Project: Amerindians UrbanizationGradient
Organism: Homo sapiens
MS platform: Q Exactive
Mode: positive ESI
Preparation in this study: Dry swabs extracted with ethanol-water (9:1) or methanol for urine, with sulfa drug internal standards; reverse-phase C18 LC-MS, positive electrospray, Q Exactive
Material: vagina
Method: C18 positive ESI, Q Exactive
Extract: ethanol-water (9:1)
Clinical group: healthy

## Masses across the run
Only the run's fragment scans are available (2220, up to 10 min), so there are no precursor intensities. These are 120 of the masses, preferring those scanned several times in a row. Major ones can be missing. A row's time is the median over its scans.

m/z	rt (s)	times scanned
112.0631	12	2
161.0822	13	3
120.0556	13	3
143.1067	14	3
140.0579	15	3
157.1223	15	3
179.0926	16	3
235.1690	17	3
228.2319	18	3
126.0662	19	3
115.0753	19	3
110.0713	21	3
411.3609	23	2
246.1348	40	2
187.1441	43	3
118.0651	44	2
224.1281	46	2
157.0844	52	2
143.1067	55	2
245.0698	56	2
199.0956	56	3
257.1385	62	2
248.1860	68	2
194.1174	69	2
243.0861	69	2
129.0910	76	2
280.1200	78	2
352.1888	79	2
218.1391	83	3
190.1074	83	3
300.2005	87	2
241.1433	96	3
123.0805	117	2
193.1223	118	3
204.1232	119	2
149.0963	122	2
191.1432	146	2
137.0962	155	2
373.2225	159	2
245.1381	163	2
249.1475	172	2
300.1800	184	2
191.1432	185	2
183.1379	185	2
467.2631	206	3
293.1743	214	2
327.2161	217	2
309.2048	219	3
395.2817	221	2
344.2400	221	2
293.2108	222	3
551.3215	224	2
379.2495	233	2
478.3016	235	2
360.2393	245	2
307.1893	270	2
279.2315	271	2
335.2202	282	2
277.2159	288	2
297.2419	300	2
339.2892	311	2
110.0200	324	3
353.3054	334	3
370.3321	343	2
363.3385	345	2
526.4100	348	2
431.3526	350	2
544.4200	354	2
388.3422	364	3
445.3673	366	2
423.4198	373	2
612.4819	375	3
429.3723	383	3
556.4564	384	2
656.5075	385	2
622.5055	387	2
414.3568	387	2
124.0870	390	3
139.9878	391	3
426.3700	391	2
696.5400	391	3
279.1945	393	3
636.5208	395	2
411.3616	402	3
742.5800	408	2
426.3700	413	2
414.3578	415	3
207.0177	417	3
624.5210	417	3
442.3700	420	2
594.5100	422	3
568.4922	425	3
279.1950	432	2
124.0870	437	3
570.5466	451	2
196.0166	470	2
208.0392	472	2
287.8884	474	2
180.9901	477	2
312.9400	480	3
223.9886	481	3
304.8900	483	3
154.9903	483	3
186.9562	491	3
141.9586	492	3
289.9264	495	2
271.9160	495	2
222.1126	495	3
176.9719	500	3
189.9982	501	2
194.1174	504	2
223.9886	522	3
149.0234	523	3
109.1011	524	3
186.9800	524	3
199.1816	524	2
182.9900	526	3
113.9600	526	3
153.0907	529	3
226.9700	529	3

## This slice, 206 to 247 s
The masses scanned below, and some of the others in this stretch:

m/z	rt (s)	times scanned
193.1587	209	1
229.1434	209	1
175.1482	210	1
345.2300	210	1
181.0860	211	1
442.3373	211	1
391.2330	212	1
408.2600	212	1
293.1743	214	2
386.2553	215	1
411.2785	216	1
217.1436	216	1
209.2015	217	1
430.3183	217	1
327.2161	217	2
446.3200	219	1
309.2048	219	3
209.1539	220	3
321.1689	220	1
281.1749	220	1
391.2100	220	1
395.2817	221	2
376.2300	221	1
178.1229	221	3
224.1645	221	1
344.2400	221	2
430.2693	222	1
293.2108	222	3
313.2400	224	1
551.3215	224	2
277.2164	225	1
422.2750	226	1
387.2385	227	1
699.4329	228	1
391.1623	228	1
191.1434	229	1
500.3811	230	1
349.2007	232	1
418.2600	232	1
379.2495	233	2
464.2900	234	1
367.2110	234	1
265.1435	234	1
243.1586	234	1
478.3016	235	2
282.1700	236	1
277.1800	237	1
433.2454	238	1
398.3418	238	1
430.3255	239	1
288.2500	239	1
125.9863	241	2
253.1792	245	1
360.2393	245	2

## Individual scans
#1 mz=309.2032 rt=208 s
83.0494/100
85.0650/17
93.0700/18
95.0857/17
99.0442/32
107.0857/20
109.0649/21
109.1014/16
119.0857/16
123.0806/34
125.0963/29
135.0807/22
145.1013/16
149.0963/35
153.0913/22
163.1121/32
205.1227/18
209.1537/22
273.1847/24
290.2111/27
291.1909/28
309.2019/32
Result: Small ions: 109.1014 C8H13+, 109.0649 C7H9O+, 107.0857 C8H11+, 99.0442 C5H7O2+, 95.0857 C7H11+, 93.0700 C7H9+, 85.0650 C5H9O+, 83.0494 C5H7O+. Ranked ion formulas (unconfirmed): C16H30NaO4+, score 0.09. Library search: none.

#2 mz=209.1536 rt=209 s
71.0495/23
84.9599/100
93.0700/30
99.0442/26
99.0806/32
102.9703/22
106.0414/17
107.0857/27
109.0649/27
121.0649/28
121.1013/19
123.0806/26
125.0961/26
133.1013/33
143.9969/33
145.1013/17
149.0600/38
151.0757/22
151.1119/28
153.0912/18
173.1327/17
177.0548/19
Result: Likely formula C13H20O2 ([M+H]+, ion C13H21O2+). Estimated probability 0.91.
Assigned peaks: 173.1327: C13H17+ (2 H2O lost) | 153.0912: C9H13O2+ (C4H8 lost) | 151.1119: C10H15O+ (C3H6O lost) | 151.0757: C9H11O2+ (C4H10 lost) | 145.1013: C11H13+ | 121.0649: C8H9O+ (C5H12O lost) | 109.0649: C7H9O+ | 107.0857: C8H11+ | 106.0414: C7H6O+• | 99.0806: C6H11O+ | 99.0442: C5H7O2+ | 93.0700: C7H9+ | 71.0495: C4H7O+

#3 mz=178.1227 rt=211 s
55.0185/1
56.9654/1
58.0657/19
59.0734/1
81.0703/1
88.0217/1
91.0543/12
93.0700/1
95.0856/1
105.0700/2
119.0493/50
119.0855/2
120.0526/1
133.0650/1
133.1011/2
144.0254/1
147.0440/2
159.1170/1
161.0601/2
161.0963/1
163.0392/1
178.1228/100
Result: Ion formula C11H16NO+; adduct and structure open. Estimated probability 1.00.
Assigned peaks: 178.1228: C11H16NO+ (precursor) | 119.0493: C8H7O+ (C3H9N lost) | 91.0543: C7H7+ (C4H9NO lost) | 58.0657: C3H8N+
Possible structures for C11H16NO [M]+ (probability): 0.16 (2-formylphenyl)methyl-trimethylazanium, C[N+](C)(C)Cc1ccccc1C=O | 0.09 trimethyl(phenacyl)azanium, C[N+](C)(C)CC(=O)c1ccccc1 | 0.06 (3-formylphenyl)methyl-trimethylazanium, C[N+](C)(C)Cc1cccc(C=O)c1 | 0.69 other

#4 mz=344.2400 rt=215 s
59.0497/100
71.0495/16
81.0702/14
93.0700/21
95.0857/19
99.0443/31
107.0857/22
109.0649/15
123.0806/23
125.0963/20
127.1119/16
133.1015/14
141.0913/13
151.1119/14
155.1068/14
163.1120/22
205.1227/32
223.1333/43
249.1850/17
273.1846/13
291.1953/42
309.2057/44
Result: Small ions: 141.0913 C8H13O2+, 127.1119 C8H15O+, 109.0649 C7H9O+, 107.0857 C8H11+, 99.0443 C5H7O2+, 95.0857 C7H11+, 93.0700 C7H9+, 81.0702 C6H9+, 71.0495 C4H7O+, 59.0497 C3H7O+. Formula: undetermined. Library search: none.

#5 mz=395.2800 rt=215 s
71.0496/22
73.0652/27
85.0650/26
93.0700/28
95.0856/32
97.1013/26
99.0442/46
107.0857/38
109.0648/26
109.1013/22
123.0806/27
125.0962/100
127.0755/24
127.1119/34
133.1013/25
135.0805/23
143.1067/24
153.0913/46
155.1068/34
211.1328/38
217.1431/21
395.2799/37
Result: Likely formula C23H38O5 ([M+H]+, ion C23H39O5+). A better scan would help confirm this. Estimated probability 0.77.
Assigned peaks: 395.2799: C23H39O5+ (precursor) | 217.1431: C11H21O4+ | 211.1328: C12H19O3+ | 155.1068: C9H15O2+ | 153.0913: C9H13O2+ | 143.1067: C8H15O2+ | 135.0805: C9H11O+ | 127.1119: C8H15O+ | 127.0755: C7H11O2+ | 109.1013: C8H13+ | 109.0648: C7H9O+ | 107.0857: C8H11+ | 99.0442: C5H7O2+ | 97.1013: C7H13+ | 95.0856: C7H11+ | 93.0700: C7H9+ | 85.0650: C5H9O+ | 73.0652: C4H9O+ | 71.0496: C4H7O+

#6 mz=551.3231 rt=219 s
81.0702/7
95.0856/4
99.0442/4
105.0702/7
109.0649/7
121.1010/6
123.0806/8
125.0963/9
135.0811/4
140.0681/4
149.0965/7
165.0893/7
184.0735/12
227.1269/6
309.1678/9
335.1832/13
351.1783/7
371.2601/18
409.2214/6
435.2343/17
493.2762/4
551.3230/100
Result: Precursor loses C6H12O6 to 371.2601. Small ions: 149.0965 C10H13O+, 135.0811 C9H11O+, 109.0649 C7H9O+, 105.0702 C8H9+, 99.0442 C5H7O2+, 95.0856 C7H11+, 81.0702 C6H9+. Formula: undetermined. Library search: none.

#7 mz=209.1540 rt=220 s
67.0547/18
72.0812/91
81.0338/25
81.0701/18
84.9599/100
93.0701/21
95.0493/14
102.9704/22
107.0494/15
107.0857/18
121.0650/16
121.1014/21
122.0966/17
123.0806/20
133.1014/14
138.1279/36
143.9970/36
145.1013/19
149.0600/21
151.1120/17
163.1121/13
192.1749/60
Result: Best ion formula, uncertain: C13H21O2+. Some main peaks are unassigned, so the spectrum may be mixed.

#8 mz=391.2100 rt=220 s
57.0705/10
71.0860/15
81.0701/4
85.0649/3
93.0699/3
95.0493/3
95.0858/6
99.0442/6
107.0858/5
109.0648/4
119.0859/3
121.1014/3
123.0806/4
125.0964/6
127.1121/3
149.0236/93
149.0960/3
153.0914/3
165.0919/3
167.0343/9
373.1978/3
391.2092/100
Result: Best ion formula, uncertain: C20H32NaO6+. Estimated probability 0.67.
Assigned peaks: 391.2092: C20H32NaO6+ (precursor) | 167.0343: C8H7O4+ | 149.0236: C8H5O3+ | 109.0648: C7H9O+ | 107.0858: C8H11+ | 99.0442: C5H7O2+ | 95.0858: C7H11+ | 71.0860: C5H11+ | 57.0705: C4H9+

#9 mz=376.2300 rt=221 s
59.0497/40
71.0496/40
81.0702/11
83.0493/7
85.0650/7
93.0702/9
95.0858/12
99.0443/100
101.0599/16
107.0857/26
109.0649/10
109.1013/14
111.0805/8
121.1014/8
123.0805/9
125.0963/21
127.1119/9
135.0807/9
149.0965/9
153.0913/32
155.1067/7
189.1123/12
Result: Ranked ion formulas (unconfirmed): C16H35NNaO7+, score 0.77; C22H34NO2S+, score 0.20. The first would be C16H35NO7 as [M+Na]+. Assuming C16H35NNaO7+: peaks explained: 189.1123 C9H17O4+, 155.1067 C9H15O2+, 153.0913 C9H13O2+, 149.0965 C10H13O+, 135.0807 C9H11O+, 127.1119 C8H15O+, 111.0805 C7H11O+, 109.1013 C8H13+, 109.0649 C7H9O+, 107.0857 C8H11+, 101.0599 C5H9O2+, 99.0443 C5H7O2+, 95.0858 C7H11+, 93.0702 C7H9+, 85.0650 C5H9O+, 83.0493 C5H7O+, 81.0702 C6H9+, 71.0496 C4H7O+, 59.0497 C3H7O+. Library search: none.

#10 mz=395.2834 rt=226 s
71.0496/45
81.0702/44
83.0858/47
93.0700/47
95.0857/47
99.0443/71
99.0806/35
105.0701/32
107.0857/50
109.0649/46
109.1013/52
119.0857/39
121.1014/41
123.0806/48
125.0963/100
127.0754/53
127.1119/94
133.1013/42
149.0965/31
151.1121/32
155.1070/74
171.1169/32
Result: Small ions: 171.1169 C13H15+, 155.1070 C9H15O2+, 151.1121 C10H15O+, 149.0965 C10H13O+, 127.1119 C8H15O+, 119.0857 C9H11+, 109.1013 C8H13+, 109.0649 C7H9O+, 107.0857 C8H11+, 105.0701 C8H9+, 99.0806 C6H11O+, 99.0443 C5H7O2+, 95.0857 C7H11+, 93.0700 C7H9+, 83.0858 C6H11+, 81.0702 C6H9+, 71.0496 C4H7O+. Ranked ion formulas (unconfirmed): C20H43O5S+, score 0.12. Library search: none.

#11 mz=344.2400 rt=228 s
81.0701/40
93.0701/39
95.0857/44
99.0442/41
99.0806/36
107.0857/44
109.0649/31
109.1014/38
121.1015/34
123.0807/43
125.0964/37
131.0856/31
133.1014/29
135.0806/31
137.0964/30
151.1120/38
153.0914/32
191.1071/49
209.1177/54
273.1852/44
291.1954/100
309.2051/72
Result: Best ion formula, uncertain: C16H35NNaO5+. Another ion of the same compound would help confirm this. Estimated probability 0.72.
Assigned peaks: 153.0914: C9H13O2+ | 151.1120: C10H15O+ | 137.0964: C9H13O+ | 135.0806: C9H11O+ | 131.0856: C10H11+ | 109.1014: C8H13+ | 109.0649: C7H9O+ | 107.0857: C8H11+ | 99.0806: C6H11O+ | 99.0442: C5H7O2+ | 95.0857: C7H11+ | 93.0701: C7H9+ | 81.0701: C6H9+

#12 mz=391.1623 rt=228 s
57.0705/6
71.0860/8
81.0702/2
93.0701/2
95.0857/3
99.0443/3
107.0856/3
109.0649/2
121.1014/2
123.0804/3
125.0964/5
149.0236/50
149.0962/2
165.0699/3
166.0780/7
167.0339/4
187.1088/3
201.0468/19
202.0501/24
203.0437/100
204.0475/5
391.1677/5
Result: Small ions: 71.0860 C5H11+, 57.0705 C4H9+. Formula: undetermined. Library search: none.

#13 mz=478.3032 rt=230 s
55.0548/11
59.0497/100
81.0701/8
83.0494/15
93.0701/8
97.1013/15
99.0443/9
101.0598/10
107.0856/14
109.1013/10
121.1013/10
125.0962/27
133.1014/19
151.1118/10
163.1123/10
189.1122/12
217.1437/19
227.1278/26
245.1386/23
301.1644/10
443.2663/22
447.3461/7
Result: Likely formula C23H40O9 ([M+NH4]+, ion C23H44NO9+). Estimated probability 0.85.
Assigned peaks: 443.2663: C23H39O8+ (H2O + NH3 lost) | 301.1644: C15H25O6+ | 245.1386: C12H21O5+ | 227.1278: C12H19O4+ | 217.1437: C11H21O4+ | 189.1122: C9H17O4+ | 163.1123: C11H15O+ | 151.1118: C10H15O+ | 109.1013: C8H13+ | 107.0856: C8H11+ | 101.0598: C5H9O2+ | 99.0443: C5H7O2+ | 97.1013: C7H13+ | 93.0701: C7H9+ | 83.0494: C5H7O+ | 81.0701: C6H9+ | 59.0497: C3H7O+ | 55.0548: C4H7+

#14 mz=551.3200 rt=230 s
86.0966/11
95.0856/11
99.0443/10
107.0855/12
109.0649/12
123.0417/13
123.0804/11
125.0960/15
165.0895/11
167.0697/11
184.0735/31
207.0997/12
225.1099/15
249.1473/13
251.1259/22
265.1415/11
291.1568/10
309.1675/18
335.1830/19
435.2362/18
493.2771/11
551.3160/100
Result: Small ions: 109.0649 C7H9O+, 107.0855 C8H11+, 99.0443 C5H7O2+, 95.0856 C7H11+, 86.0966 C5H12N+. Formula: undetermined. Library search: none.

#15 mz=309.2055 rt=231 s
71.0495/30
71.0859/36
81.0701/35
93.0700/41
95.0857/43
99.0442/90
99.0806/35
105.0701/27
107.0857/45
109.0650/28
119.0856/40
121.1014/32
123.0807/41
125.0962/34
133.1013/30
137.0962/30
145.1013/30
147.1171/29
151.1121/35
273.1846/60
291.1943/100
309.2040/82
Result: Precursor loses H2O to 291.1943, 2 H2O to 273.1846. Small ions: 151.1121 C10H15O+, 147.1171 C11H15+, 145.1013 C11H13+, 137.0962 C9H13O+, 119.0856 C9H11+, 109.0650 C7H9O+, 107.0857 C8H11+, 105.0701 C8H9+, 99.0806 C6H11O+, 99.0442 C5H7O2+, 95.0857 C7H11+, 93.0700 C7H9+, 81.0701 C6H9+, 71.0859 C5H11+, 71.0495 C4H7O+. Formula: undetermined. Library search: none.

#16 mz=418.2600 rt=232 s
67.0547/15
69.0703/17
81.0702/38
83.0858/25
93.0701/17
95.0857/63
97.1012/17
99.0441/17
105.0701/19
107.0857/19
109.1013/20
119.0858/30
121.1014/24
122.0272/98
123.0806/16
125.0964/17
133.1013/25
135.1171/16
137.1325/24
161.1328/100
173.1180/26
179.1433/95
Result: Likely formula C21H39NO5S ([M+H]+, ion C21H40NO5S+). Estimated probability 0.96.
Assigned peaks: 179.1433: C12H19O+ | 173.1180: C9H17O3+ | 161.1328: C12H17+ | 137.1325: C10H17+ | 135.1171: C10H15+ | 122.0272: C3H8NO2S+ | 119.0858: C9H11+ | 109.1013: C8H13+ | 107.0857: C8H11+ | 105.0701: C8H9+ | 99.0441: C5H7O2+ | 97.1012: C7H13+ | 95.0857: C7H11+ | 93.0701: C7H9+ | 83.0858: C6H11+ | 81.0702: C6H9+ | 69.0703: C5H9+ | 67.0547: C5H7+

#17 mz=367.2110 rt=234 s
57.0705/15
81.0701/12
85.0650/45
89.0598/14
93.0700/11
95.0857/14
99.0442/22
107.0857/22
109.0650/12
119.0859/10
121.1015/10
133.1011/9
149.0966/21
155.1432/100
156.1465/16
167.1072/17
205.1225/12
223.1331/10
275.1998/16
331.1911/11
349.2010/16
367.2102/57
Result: Best ion formula, uncertain: C20H31O6+. A better scan would help confirm this. Estimated probability 0.79.
Assigned peaks: 367.2102: C20H31O6+ (precursor) | 349.2010: C20H29O5+ (H2O lost) | 331.1911: C20H27O4+ (2 H2O lost) | 275.1998: C18H27O2+ (C2H4O4 lost) | 223.1331: C13H19O3+ | 205.1225: C13H17O2+ | 167.1072: C10H15O2+ | 155.1432: C10H19O+ | 149.0966: C10H13O+ | 119.0859: C9H11+ | 109.0650: C7H9O+ | 107.0857: C8H11+ | 99.0442: C5H7O2+ | 95.0857: C7H11+ | 93.0700: C7H9+ | 89.0598: C4H9O2+ | 85.0650: C5H9O+ | 81.0701: C6H9+ | 57.0705: C4H9+

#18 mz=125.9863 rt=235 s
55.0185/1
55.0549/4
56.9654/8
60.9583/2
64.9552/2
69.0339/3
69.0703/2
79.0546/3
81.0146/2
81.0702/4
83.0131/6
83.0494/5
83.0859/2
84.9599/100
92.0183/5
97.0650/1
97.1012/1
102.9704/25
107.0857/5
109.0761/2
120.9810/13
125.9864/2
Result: Likely calcium adduct ion: CaC3H4NO2+. Estimated probability 0.65.

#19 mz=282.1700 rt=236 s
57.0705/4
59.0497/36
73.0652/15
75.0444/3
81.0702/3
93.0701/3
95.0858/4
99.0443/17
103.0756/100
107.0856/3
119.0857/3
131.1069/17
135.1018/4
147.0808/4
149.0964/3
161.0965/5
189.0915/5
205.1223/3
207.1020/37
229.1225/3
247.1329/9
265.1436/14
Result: Likely formula C15H20O4 ([M+NH4]+, ion C15H24NO4+). Estimated probability 0.99.
Assigned peaks: 265.1436: C15H21O4+ (NH3 lost) | 247.1329: C15H19O3+ (H2O + NH3 lost) | 207.1020: C12H15O3+ (C3H9NO lost) | 189.0915: C12H13O2+ | 161.0965: C11H13O+ | 135.1018: C6H15O3+ | 131.1069: C7H15O2+ | 103.0756: C5H11O2+ | 99.0443: C5H7O2+ | 95.0858: C7H11+ | 73.0652: C4H9O+ | 59.0497: C3H7O+

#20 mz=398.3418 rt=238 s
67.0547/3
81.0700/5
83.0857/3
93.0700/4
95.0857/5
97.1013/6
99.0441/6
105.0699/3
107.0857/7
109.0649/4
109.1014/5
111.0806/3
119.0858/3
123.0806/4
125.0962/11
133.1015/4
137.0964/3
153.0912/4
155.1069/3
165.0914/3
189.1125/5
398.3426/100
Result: Best ion formula, uncertain: C27H44NO+. Another ion of the same compound would help confirm this. Estimated probability 0.74.
Assigned peaks: 398.3426: C27H44NO+ (precursor) | 137.0964: C9H13O+ | 119.0858: C9H11+ | 111.0806: C7H11O+ | 109.1014: C8H13+ | 109.0649: C7H9O+ | 107.0857: C8H11+ | 105.0699: C8H9+ | 97.1013: C7H13+ | 95.0857: C7H11+ | 93.0700: C7H9+ | 83.0857: C6H11+ | 81.0700: C6H9+ | 67.0547: C5H7+

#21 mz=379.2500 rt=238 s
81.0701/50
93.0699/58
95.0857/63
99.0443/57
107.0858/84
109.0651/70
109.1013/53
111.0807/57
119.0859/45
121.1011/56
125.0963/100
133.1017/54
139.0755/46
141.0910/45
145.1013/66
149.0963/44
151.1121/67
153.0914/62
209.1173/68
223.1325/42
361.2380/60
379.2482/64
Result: Likely formula C22H34O5 ([M+H]+, ion C22H35O5+). Estimated probability 0.75.
Assigned peaks: 379.2482: C22H35O5+ (precursor) | 361.2380: C22H33O4+ (H2O lost) | 223.1325: C13H19O3+ | 209.1173: C12H17O3+ | 153.0914: C9H13O2+ | 151.1121: C10H15O+ | 149.0963: C10H13O+ | 145.1013: C11H13+ | 141.0910: C8H13O2+ | 139.0755: C8H11O2+ | 119.0859: C9H11+ | 111.0807: C7H11O+ | 109.1013: C8H13+ | 109.0651: C7H9O+ | 107.0858: C8H11+ | 99.0443: C5H7O2+ | 95.0857: C7H11+ | 93.0699: C7H9+ | 81.0701: C6H9+

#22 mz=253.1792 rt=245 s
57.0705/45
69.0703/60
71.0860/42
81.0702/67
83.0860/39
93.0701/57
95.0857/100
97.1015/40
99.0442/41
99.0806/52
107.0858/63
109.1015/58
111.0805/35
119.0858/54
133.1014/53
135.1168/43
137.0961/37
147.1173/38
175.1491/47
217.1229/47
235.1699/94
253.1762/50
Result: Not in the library, but it fragments like b-Caryophyllene oxide (C=C1CCC2OC2(C)CCC2C1CC2(C)C) offset by +31.9898 = +O2. Formula C15H24O3, [M+H]+. Likely change: two more oxygens. Treat the relationship as a lead only.
Assigned peaks: 235.1699: C15H23O2+ (H2O lost) | 175.1491: C13H19+ (C2H6O3 lost) | 147.1173: C11H15+ | 137.0961: C9H13O+ | 135.1168: C10H15+ | 119.0858: C9H11+ | 111.0805: C7H11O+ | 109.1015: C8H13+ | 107.0858: C8H11+ | 99.0442: C5H7O2+ | 97.1015: C7H13+ | 95.0857: C7H11+ | 93.0701: C7H9+ | 83.0860: C6H11+ | 81.0702: C6H9+ | 69.0703: C5H9+ | 57.0705: C4H9+

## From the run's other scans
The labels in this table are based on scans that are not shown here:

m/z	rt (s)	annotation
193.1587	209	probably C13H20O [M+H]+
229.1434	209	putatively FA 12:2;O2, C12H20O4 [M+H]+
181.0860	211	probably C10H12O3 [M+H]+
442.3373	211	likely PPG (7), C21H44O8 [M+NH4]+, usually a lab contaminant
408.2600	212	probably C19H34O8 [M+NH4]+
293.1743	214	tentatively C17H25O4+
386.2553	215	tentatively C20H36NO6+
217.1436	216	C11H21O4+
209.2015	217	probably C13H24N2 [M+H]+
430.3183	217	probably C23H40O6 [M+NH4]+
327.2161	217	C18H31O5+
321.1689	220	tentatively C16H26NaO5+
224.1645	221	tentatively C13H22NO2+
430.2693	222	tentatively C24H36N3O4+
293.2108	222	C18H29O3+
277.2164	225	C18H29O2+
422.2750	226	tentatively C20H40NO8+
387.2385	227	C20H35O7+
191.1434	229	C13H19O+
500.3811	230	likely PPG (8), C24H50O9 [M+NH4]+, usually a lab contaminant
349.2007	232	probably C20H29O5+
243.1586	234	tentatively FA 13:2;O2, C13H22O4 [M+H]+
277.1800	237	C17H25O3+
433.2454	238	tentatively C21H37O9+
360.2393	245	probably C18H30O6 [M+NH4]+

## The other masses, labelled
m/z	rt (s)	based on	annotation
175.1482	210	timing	probably [M+H-H2O]+ of the molecule that gives 193.1587 (C13H20O)
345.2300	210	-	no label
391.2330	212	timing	probably [M+H]+ of the molecule that gives 408.2600 (C19H34O8)
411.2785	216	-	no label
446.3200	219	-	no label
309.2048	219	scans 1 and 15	no label
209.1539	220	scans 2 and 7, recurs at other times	probably C13H20O2 [M+H]+ (perhaps background, or a peak's tail)
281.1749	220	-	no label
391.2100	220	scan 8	tentatively C20H32NaO6+
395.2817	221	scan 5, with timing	probably [M+H-H2O]+ of the molecule that gives 430.3183 (C23H40O6)
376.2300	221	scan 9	no label
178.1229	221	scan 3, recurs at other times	C11H16NO+ (perhaps background, or a peak's tail)
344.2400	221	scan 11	tentatively C16H35NNaO5+
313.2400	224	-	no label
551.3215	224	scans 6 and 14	no label
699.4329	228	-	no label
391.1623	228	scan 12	no label
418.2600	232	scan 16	probably C21H39NO5S [M+H]+
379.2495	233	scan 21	probably C22H34O5 [M+H]+
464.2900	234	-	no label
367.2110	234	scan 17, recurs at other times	tentatively C20H31O6+ (perhaps background, or a peak's tail)
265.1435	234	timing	probably [M+H]+ of the molecule that gives 282.1700 (C15H20O4)
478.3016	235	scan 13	probably C23H40O9 [M+NH4]+
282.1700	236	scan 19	probably C15H20O4 [M+NH4]+
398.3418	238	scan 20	tentatively C27H44NO+
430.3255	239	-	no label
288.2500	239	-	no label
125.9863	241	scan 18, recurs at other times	probably a calcium adduct ion (perhaps background, or a peak's tail)
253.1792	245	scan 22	probably C15H24O3 [M+H]+

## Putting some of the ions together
- At 209 s, 2 masses probably come from one molecule, C13H20O: 193.1587 [M+H]+ and 175.1482 [M+H-H2O]+.
- At 212 s, 2 masses probably come from one molecule, C19H34O8: 408.2600 [M+NH4]+ and 391.2330 [M+H]+.
- At 217 s, 2 masses probably come from one molecule, C23H40O6: 430.3183 [M+NH4]+ and 395.2817 [M+H-H2O]+.
- At 236 s, 2 masses probably come from one molecule, C15H20O4: 282.1700 [M+NH4]+ and 265.1435 [M+H]+.